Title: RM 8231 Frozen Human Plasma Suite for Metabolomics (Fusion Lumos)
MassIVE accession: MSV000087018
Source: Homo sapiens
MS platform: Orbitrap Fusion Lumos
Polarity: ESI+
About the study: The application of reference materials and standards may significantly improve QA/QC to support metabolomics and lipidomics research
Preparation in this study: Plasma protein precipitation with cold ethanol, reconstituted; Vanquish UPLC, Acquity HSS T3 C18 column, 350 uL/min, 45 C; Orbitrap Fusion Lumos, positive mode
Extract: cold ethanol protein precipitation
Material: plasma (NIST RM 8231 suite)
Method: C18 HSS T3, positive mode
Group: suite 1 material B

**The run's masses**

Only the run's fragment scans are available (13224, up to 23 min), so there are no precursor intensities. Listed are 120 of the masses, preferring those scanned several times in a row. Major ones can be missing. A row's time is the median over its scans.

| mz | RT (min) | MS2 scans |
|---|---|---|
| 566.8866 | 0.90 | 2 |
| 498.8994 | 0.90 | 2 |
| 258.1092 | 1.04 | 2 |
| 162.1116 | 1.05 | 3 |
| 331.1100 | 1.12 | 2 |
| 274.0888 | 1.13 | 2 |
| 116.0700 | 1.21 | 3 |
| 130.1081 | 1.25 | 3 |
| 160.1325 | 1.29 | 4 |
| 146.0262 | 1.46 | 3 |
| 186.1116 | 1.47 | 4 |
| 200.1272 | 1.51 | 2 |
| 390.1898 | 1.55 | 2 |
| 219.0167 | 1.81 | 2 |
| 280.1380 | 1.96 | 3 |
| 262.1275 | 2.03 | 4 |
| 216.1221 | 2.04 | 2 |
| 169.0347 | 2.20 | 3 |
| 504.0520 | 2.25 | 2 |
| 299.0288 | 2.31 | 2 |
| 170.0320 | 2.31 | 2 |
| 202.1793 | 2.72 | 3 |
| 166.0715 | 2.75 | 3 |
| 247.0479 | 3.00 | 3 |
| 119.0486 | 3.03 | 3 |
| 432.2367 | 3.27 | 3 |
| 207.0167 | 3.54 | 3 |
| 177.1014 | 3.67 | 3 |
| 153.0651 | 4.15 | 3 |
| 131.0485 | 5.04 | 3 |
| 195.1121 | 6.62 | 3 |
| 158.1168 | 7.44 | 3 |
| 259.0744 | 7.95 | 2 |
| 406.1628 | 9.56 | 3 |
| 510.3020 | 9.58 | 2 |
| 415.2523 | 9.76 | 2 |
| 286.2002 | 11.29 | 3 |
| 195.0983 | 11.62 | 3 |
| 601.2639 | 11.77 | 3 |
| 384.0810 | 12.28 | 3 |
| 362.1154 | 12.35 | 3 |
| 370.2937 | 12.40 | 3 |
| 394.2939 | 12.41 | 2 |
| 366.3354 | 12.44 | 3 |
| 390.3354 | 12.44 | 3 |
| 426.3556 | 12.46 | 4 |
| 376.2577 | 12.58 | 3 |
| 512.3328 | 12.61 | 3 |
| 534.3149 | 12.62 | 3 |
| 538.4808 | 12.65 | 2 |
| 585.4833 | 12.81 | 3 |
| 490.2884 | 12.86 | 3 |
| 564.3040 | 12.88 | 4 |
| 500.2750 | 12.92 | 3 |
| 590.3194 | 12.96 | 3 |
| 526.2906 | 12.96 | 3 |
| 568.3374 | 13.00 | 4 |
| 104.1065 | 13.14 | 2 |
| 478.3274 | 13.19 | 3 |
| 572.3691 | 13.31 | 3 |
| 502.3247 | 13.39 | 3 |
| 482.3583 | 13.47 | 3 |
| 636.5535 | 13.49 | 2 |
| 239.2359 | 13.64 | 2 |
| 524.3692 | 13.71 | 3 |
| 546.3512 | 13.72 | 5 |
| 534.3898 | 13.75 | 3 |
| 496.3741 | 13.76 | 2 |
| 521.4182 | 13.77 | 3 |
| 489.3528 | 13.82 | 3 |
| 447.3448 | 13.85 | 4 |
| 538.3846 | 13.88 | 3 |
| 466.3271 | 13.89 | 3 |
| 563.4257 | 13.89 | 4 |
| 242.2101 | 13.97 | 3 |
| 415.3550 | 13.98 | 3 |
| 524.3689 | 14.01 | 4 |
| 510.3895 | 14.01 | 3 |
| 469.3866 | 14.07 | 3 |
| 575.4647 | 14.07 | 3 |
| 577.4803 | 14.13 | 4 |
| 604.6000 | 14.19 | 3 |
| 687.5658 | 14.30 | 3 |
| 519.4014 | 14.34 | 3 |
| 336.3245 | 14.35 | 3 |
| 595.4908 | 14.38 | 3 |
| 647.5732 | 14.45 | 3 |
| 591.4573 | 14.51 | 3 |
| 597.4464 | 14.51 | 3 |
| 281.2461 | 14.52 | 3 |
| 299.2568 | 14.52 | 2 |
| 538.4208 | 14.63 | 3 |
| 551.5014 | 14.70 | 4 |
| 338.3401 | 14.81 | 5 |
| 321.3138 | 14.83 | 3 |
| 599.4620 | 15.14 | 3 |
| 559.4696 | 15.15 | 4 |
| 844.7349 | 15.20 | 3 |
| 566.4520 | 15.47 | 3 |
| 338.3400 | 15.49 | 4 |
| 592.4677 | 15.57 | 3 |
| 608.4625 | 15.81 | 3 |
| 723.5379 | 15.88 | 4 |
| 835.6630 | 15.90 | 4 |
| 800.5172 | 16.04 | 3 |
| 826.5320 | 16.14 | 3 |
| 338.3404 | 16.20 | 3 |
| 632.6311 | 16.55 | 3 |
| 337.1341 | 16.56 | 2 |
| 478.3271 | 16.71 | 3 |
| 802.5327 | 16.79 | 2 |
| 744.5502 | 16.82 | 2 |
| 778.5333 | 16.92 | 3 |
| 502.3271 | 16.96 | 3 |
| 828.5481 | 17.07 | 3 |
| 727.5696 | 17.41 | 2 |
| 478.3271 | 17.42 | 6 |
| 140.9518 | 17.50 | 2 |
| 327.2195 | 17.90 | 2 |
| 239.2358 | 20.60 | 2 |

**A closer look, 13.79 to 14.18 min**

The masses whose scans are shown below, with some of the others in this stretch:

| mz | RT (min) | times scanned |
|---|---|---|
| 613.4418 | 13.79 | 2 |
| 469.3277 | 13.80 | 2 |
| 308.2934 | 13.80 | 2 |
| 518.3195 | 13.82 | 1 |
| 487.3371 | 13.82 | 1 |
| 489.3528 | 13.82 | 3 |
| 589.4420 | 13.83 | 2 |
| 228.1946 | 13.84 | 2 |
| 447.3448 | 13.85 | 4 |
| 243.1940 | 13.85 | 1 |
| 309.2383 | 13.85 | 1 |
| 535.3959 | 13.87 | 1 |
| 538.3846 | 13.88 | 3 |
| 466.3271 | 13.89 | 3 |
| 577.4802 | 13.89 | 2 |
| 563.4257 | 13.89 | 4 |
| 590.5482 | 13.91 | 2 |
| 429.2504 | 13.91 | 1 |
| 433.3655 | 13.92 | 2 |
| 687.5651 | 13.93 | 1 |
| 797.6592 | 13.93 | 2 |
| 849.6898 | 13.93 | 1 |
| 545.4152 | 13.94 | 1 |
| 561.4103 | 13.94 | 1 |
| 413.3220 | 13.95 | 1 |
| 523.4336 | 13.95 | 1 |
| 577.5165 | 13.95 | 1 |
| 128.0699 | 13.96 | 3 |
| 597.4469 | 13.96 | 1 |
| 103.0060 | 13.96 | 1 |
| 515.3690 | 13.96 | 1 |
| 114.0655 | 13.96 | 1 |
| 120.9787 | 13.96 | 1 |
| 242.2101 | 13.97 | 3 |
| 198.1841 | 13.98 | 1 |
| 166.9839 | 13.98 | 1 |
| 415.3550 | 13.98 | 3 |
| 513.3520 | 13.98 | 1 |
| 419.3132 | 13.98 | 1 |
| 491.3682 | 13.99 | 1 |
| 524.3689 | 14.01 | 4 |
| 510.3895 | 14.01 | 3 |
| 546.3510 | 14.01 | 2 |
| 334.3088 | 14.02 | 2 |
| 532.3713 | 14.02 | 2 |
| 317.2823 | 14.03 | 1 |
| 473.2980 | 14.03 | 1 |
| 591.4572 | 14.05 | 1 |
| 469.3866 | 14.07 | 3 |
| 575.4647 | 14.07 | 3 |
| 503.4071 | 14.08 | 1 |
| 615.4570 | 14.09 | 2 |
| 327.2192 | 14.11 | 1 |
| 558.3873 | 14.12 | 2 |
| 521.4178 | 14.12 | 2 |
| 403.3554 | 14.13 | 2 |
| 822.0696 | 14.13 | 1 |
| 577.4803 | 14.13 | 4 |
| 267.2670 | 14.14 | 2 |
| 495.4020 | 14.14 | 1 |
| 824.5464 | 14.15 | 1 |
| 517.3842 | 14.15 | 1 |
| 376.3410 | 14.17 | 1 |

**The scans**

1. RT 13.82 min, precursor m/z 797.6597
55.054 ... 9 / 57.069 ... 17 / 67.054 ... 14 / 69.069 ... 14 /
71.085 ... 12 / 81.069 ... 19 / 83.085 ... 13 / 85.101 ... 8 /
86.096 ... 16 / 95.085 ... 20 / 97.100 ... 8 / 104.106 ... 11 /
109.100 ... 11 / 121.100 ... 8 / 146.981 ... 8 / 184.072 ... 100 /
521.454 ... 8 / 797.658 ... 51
Fragments with one fitting formula: 121.100 C9H13+, 109.100 C8H13+, 104.106 C5H14NO+, 97.100 C7H13+, 95.085 C7H11+, 86.096 C5H12N+, 85.101 C6H13+, 83.085 C6H11+, 81.069 C6H9+, 71.085 C5H11+, 69.069 C5H9+, 67.054 C5H7+, 57.069 C4H9+, 55.054 C4H7+.

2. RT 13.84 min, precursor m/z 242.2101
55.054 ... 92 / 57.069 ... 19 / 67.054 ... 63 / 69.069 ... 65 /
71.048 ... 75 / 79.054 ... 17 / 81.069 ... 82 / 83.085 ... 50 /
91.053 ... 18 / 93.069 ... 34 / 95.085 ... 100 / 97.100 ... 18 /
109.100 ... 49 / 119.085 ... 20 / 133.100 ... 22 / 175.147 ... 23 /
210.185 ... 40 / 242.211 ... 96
The ion is C14H28NO2+. (p = 0.99).
Annotated peaks:
- 55.054 C4H7+
- 57.069 C4H9+
- 67.054 C5H7+
- 69.069 C5H9+
- 71.048 C4H7O+
- 79.054 C6H7+
- 81.069 C6H9+
- 83.085 C6H11+
- 91.053 C7H7+
- 93.069 C7H9+
- 95.085 C7H11+
- 97.100 C7H13+
- 109.100 C8H13+
- 119.085 C9H11+
- 133.100 C10H13+
- 175.147 C13H19+
- 210.185 C13H24NO+ (loss of CH4O)
- 242.211 C14H28NO2+ (precursor)

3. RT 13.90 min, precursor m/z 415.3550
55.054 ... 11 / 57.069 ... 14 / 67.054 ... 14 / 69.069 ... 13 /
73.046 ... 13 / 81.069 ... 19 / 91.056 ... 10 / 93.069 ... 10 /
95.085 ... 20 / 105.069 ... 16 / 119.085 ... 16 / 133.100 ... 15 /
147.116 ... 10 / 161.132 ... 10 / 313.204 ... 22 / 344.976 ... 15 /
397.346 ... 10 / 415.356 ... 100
Best ion formula, uncertain: C28H47O2+. (p = 0.79).
Annotated peaks:
- 55.054 C4H7+
- 57.069 C4H9+
- 67.054 C5H7+
- 69.069 C5H9+
- 81.069 C6H9+
- 93.069 C7H9+
- 95.085 C7H11+
- 105.069 C8H9+
- 119.085 C9H11+
- 133.100 C10H13+
- 147.116 C11H15+
- 161.132 C12H17+
- 415.356 C28H47O2+ (precursor)

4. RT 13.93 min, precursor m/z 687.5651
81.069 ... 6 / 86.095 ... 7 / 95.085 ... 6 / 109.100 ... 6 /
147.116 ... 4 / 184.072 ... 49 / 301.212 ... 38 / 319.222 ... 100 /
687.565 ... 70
Fragments with one fitting formula: 109.100 C8H13+, 95.085 C7H11+, 86.095 C5H12N+, 81.069 C6H9+.

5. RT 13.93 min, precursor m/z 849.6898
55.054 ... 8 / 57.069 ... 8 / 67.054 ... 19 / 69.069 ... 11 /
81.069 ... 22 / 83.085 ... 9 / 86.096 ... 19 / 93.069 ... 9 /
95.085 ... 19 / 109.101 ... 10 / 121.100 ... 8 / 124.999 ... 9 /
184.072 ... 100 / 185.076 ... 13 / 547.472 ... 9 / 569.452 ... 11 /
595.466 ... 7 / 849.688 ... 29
Fragments with one fitting formula: 121.100 C9H13+, 109.101 C8H13+, 95.085 C7H11+, 93.069 C7H9+, 86.096 C5H12N+, 83.085 C6H11+, 81.069 C6H9+, 69.069 C5H9+, 67.054 C5H7+, 57.069 C4H9+, 55.054 C4H7+.

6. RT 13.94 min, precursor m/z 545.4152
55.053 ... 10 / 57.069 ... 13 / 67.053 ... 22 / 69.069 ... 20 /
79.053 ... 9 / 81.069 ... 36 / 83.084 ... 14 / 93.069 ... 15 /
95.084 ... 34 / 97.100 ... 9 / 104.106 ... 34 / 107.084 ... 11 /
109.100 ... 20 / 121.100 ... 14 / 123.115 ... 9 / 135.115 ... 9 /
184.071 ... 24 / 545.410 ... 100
Fragments with one fitting formula: 135.115 C10H15+, 121.100 C9H13+, 83.084 C6H11+, 81.069 C6H9+, 79.053 C6H7+, 69.069 C5H9+, 67.053 C5H7+, 57.069 C4H9+, 55.053 C4H7+.

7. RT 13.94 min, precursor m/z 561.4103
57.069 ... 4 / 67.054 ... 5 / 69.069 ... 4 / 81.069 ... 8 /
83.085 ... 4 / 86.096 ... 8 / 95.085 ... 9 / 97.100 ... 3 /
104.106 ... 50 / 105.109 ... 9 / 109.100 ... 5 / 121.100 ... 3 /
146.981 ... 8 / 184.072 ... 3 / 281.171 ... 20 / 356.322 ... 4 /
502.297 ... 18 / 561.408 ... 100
Fragments with one fitting formula: 121.100 C9H13+, 109.100 C8H13+, 104.106 C5H14NO+, 97.100 C7H13+, 95.085 C7H11+, 86.096 C5H12N+, 83.085 C6H11+, 81.069 C6H9+, 69.069 C5H9+, 67.054 C5H7+, 57.069 C4H9+. Commonly read as 104.106 (choline), though other structures fit.

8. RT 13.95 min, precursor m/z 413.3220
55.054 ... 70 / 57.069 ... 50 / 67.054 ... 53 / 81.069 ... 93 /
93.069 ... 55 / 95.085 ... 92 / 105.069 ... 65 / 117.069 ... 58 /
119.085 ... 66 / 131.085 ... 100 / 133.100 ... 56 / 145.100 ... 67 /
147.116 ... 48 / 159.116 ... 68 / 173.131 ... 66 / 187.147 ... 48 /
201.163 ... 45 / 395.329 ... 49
Fragments with one fitting formula: 173.131 C13H17+, 159.116 C12H15+, 147.116 C11H15+, 145.100 C11H13+, 133.100 C10H13+, 131.085 C10H11+, 119.085 C9H11+, 117.069 C9H9+, 105.069 C8H9+, 95.085 C7H11+, 93.069 C7H9+, 81.069 C6H9+, 67.054 C5H7+, 57.069 C4H9+, 55.054 C4H7+.

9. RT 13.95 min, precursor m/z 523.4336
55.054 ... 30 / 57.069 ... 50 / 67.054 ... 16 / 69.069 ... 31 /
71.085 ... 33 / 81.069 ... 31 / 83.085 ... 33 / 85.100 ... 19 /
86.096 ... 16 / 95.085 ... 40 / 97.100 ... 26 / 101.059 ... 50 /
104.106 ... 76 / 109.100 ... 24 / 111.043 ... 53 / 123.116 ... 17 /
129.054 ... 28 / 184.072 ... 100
Fragments with one fitting formula: 129.054 C6H9O3+, 123.116 C9H15+, 111.043 C6H7O2+, 109.100 C8H13+, 104.106 C5H14NO+, 101.059 C5H9O2+, 97.100 C7H13+, 95.085 C7H11+, 86.096 C5H12N+, 85.100 C6H13+, 83.085 C6H11+, 81.069 C6H9+, 71.085 C5H11+, 69.069 C5H9+, 67.054 C5H7+, 57.069 C4H9+, 55.054 C4H7+. Commonly read as 104.106 (choline), though other structures fit.

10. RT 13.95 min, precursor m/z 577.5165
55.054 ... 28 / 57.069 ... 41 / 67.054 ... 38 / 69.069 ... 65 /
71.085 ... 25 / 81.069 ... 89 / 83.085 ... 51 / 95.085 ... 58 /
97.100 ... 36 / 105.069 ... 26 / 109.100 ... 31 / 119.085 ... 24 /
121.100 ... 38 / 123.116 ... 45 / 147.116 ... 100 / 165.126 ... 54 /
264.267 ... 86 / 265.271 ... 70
Best ion formula, uncertain: C37H69O4+.
Annotated peaks:
- 55.054 C4H7+
- 57.069 C4H9+
- 67.054 C5H7+
- 69.069 C5H9+
- 71.085 C5H11+
- 81.069 C6H9+
- 83.085 C6H11+
- 95.085 C7H11+
- 97.100 C7H13+
- 105.069 C8H9+
- 109.100 C8H13+
- 119.085 C9H11+
- 121.100 C9H13+
- 123.116 C9H15+
- 147.116 C11H15+
- 165.126 C11H17O+

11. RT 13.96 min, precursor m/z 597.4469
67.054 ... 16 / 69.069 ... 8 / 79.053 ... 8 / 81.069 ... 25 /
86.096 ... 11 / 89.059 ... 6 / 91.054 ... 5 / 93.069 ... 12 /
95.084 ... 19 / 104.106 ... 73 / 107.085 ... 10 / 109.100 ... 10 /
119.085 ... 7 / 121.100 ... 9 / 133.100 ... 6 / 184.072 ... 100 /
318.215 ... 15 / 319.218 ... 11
Fragments with one fitting formula: 133.100 C10H13+, 121.100 C9H13+, 119.085 C9H11+, 109.100 C8H13+, 107.085 C8H11+, 104.106 C5H14NO+, 95.084 C7H11+, 93.069 C7H9+, 91.054 C7H7+, 89.059 C4H9O2+, 86.096 C5H12N+, 81.069 C6H9+, 79.053 C6H7+, 69.069 C5H9+, 67.054 C5H7+. Commonly read as 104.106 (choline), though other structures fit.

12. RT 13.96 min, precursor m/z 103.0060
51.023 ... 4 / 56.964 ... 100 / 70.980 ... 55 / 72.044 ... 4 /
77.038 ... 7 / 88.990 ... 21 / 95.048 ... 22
Likely calcium adduct ion: CaC2H7O2+. (p = 0.65)

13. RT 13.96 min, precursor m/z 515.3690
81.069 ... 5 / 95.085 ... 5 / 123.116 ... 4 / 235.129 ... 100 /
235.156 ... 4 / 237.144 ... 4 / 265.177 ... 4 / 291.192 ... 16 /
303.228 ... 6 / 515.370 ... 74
Formula candidates: C30H52NaO5+, score 0.15.

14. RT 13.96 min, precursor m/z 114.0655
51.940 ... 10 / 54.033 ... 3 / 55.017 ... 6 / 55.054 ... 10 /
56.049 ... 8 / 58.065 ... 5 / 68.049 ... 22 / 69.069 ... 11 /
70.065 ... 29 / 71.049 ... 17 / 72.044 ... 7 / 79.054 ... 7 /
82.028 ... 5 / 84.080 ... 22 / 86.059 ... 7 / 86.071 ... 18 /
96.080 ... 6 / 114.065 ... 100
Ion C4H8N3O+, likely [M+H]+ of C4H7N3O; structure open.

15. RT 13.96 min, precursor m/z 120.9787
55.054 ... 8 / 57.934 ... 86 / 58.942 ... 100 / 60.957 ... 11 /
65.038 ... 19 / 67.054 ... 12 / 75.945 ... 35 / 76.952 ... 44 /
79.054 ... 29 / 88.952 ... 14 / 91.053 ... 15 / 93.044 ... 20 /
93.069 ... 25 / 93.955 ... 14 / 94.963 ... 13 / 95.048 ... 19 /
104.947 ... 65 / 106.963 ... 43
Reads as inorganic or metal-containing ion. (p = 0.80)

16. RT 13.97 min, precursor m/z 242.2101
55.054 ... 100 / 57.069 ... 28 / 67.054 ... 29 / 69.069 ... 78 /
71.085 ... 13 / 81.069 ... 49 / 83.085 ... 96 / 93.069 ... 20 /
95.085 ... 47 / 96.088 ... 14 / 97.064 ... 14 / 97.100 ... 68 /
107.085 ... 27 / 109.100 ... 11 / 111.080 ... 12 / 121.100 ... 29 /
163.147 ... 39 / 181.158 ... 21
Best ion formula, uncertain: C14H28NO2+. (p = 0.70).
Annotated peaks:
- 55.054 C4H7+
- 57.069 C4H9+
- 67.054 C5H7+
- 69.069 C5H9+
- 71.085 C5H11+
- 81.069 C6H9+
- 83.085 C6H11+
- 93.069 C7H9+
- 95.085 C7H11+
- 97.064 C6H9O+
- 97.100 C7H13+
- 107.085 C8H11+
- 109.100 C8H13+
- 111.080 C7H11O+
- 121.100 C9H13+
- 163.147 C12H19+
- 181.158 C12H21O+ (loss of C2H7NO)

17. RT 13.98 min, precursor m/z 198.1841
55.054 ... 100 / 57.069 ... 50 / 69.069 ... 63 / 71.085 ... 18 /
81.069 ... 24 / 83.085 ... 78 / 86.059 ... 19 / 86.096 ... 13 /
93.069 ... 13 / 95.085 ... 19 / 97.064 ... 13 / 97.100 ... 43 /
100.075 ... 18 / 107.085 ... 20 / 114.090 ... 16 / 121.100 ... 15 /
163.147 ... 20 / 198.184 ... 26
The ion is C12H24NO+. (p = 1.00).
Ranked candidates for C12H23NO [M+H]+:
- Azacyclotridecan-2-one, O=C1CCCCCCCCCCCN1 0.38
- not listed 0.62
Annotated peaks:
- 55.054 C4H7+
- 57.069 C4H9+
- 69.069 C5H9+
- 71.085 C5H11+
- 81.069 C6H9+
- 83.085 C6H11+
- 86.059 C4H8NO+
- 86.096 C5H12N+
- 93.069 C7H9+
- 95.085 C7H11+
- 97.064 C6H9O+
- 97.100 C7H13+
- 100.075 C5H10NO+ (loss of C7H14)
- 107.085 C8H11+
- 114.090 C6H12NO+ (loss of C6H12)
- 121.100 C9H13+
- 163.147 C12H19+ (loss of H2O + NH3)
- 198.184 C12H24NO+ (precursor)

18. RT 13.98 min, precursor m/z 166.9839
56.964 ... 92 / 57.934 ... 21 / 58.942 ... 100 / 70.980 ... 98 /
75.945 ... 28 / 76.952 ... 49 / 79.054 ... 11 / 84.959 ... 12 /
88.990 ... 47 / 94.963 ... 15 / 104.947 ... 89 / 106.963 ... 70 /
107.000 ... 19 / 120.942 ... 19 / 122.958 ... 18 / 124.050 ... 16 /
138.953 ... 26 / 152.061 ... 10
Reads as inorganic or metal-containing ion. (p = 0.80)

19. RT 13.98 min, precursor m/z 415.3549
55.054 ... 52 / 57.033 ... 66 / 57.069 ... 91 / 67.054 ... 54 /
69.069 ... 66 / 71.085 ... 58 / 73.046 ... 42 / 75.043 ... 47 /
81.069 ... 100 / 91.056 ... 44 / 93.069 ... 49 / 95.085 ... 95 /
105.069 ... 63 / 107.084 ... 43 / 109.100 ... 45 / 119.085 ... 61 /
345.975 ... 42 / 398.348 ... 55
[M+H]+ of C28H46O2; best candidate, uncertain: Cholesterol Formate, CC(C)CCCC(C)C1CCC2C3CC=C4CC(OC=O)CCC4(C)C3CCC12C. (p = 0.64).
Ranked candidates for C28H46O2 [M+H]+:
- Cholesterol Formate, CC(C)CCCC(C)C1CCC2C3CC=C4CC(OC=O)CCC4(C)C3CCC12C 0.64
- CC(=O)OC1CCC2(C)C(=CCC3C4CCC(C(C)CCCC(C)C)C4CCC32)C1 0.07
- 4alpha-formyl-5alpha-cholest-7-en-3beta-ol, CC(C)CCCC(C)C1CCC2C3=CCC4C(C=O)C(O)CCC4(C)C3CCC21C 0.04
- not listed 0.25
Annotated peaks:
- 55.054 C4H7+
- 57.033 C3H5O+
- 57.069 C4H9+
- 67.054 C5H7+
- 69.069 C5H9+
- 71.085 C5H11+
- 75.043 C3H7O2+
- 81.069 C6H9+
- 93.069 C7H9+
- 95.085 C7H11+
- 105.069 C8H9+
- 107.084 C8H11+
- 109.100 C8H13+
- 119.085 C9H11+

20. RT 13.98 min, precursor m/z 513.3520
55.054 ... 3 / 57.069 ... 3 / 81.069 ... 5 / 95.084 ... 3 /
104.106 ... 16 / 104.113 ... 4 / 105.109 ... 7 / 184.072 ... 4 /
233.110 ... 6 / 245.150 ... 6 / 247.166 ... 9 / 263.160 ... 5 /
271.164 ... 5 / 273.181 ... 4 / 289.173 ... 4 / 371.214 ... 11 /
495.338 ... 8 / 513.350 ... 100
Fragments with one fitting formula: 104.106 C5H14NO+, 95.084 C7H11+, 81.069 C6H9+, 57.069 C4H9+, 55.054 C4H7+. Commonly read as 104.106 (choline), though other structures fit.

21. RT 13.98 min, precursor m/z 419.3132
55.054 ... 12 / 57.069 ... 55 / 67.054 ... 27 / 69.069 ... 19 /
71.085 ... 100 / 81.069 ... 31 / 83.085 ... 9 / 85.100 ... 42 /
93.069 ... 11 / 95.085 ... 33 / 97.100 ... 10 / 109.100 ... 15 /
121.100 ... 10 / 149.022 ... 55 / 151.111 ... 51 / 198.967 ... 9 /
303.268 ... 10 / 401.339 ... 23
Best ion formula, uncertain: C26H43O4+. (p = 0.84).
Annotated peaks:
- 55.054 C4H7+
- 57.069 C4H9+
- 67.054 C5H7+
- 69.069 C5H9+
- 71.085 C5H11+
- 81.069 C6H9+
- 83.085 C6H11+
- 85.100 C6H13+
- 93.069 C7H9+
- 95.085 C7H11+
- 97.100 C7H13+
- 109.100 C8H13+
- 121.100 C9H13+
- 149.022 C8H5O3+
- 151.111 C10H15O+

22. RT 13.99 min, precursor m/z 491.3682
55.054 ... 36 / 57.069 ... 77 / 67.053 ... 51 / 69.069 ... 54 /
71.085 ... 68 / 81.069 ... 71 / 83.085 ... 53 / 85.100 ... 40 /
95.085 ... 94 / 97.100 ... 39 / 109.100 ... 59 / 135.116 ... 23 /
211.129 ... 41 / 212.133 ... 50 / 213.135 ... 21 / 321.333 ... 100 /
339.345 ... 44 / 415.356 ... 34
Fragments with one fitting formula: 135.116 C10H15+, 109.100 C8H13+, 97.100 C7H13+, 95.085 C7H11+, 85.100 C6H13+, 83.085 C6H11+, 81.069 C6H9+, 71.085 C5H11+, 69.069 C5H9+, 67.053 C5H7+, 57.069 C4H9+, 55.054 C4H7+.

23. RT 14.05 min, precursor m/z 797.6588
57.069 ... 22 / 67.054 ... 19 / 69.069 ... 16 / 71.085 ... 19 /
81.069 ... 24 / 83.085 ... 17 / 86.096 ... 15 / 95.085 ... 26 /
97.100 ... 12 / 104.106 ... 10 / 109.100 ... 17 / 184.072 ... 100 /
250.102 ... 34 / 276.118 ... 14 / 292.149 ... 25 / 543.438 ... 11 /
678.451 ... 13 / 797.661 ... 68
Fragments with one fitting formula: 109.100 C8H13+, 104.106 C5H14NO+, 97.100 C7H13+, 95.085 C7H11+, 86.096 C5H12N+, 83.085 C6H11+, 81.069 C6H9+, 71.085 C5H11+, 69.069 C5H9+, 67.054 C5H7+, 57.069 C4H9+.

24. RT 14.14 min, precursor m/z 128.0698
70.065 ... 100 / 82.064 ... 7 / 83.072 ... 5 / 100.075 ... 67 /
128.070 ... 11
The ion is C6H10NO2+. (p = 0.99).
Ranked candidates for C6H9NO2 [M+H]+:
- 5,6,7,7a-tetrahydro-3H-pyrrolo[1,2-c][1,3]oxazol-1-one, O=C1OCN2CCCC12 0.21
- not listed 0.79
Annotated peaks:
- 70.065 C4H8N+ (loss of C2H2O2)
- 82.064 C5H8N+ (loss of CH2O2)
- 100.075 C5H10NO+ (loss of CO)
- 128.070 C6H10NO2+ (precursor)

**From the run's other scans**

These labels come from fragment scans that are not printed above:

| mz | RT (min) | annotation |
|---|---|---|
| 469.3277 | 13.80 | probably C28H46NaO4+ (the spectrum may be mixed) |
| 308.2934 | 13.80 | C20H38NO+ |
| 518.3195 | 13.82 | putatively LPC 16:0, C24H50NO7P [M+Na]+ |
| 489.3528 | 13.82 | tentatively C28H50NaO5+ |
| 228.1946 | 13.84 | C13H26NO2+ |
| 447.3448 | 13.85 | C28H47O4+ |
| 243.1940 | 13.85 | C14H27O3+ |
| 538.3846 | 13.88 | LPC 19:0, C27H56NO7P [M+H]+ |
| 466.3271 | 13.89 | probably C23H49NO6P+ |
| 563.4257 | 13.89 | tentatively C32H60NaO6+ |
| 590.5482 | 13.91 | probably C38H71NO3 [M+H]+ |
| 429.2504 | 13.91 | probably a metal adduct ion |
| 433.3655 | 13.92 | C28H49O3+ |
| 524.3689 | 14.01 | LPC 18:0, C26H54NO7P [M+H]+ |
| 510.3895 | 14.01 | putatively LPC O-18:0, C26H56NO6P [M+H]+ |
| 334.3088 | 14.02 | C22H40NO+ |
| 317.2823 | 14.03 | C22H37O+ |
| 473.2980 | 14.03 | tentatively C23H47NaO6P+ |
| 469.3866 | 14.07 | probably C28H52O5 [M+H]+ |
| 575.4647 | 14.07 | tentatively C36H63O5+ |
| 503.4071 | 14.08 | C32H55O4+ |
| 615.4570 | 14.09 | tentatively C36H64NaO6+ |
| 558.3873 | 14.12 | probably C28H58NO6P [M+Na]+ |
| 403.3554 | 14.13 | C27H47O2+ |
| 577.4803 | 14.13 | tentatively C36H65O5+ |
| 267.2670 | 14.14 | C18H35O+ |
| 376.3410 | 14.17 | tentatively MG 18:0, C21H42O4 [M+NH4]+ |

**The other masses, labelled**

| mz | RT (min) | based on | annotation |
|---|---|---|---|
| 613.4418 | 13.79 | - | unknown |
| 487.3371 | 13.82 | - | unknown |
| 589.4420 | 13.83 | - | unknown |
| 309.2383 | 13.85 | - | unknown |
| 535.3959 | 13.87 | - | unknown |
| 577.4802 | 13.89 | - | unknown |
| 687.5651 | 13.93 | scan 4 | unknown |
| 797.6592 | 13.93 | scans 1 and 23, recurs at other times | unknown (perhaps background, or a peak's tail) |
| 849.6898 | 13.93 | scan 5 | unknown |
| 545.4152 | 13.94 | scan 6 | unknown |
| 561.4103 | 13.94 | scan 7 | unknown |
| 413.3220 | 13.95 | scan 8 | unknown |
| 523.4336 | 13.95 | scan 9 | unknown |
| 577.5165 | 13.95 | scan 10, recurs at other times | tentatively C37H69O4+ (perhaps background, or a peak's tail) |
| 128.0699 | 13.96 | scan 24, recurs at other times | C6H10NO2+ (perhaps background, or a peak's tail) |
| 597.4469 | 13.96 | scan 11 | unknown |
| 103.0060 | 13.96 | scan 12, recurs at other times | probably a calcium adduct ion (perhaps background, or a peak's tail) |
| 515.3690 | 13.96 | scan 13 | unknown |
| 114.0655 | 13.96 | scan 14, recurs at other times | probably C4H7N3O [M+H]+ (perhaps background, or a peak's tail) |
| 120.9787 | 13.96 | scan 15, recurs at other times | probably an inorganic or metal-containing ion (perhaps background, or a peak's tail) |
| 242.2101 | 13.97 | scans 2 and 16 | C14H28NO2+ |
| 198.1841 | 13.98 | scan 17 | C12H24NO+ |
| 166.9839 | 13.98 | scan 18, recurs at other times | probably an inorganic or metal-containing ion (perhaps background, or a peak's tail) |
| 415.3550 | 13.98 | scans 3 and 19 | tentatively Cholesterol Formate, C28H46O2 [M+H]+ |
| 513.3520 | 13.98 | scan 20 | unknown |
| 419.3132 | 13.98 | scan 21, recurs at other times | tentatively C26H43O4+ (perhaps background, or a peak's tail) |
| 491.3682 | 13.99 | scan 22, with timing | probably [M+Na]+ of the molecule that gives 469.3866 (C28H52O5) |
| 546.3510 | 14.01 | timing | probably [M+Na]+ of the molecule that gives 524.3689 (LPC 18:0) |
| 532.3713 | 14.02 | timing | probably [M+Na]+ of the molecule that gives 510.3895 (putatively LPC O-18:0) |
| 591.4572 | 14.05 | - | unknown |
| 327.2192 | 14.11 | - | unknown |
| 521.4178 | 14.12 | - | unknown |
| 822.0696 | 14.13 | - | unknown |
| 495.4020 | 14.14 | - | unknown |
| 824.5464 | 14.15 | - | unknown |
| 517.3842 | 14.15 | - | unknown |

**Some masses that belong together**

- At 14.01 min, 2 masses probably come from one molecule, LPC 18:0 (C26H54NO7P): 524.3689 [M+H]+ and 546.3510 [M+Na]+.
- At 14.01 min, 2 masses probably come from one molecule, putatively LPC O-18:0 (C26H56NO6P): 510.3895 [M+H]+ and 532.3713 [M+Na]+.
- At 14.07 min, 2 masses probably come from one molecule, C28H52O5: 469.3866 [M+H]+ and 491.3682 [M+Na]+.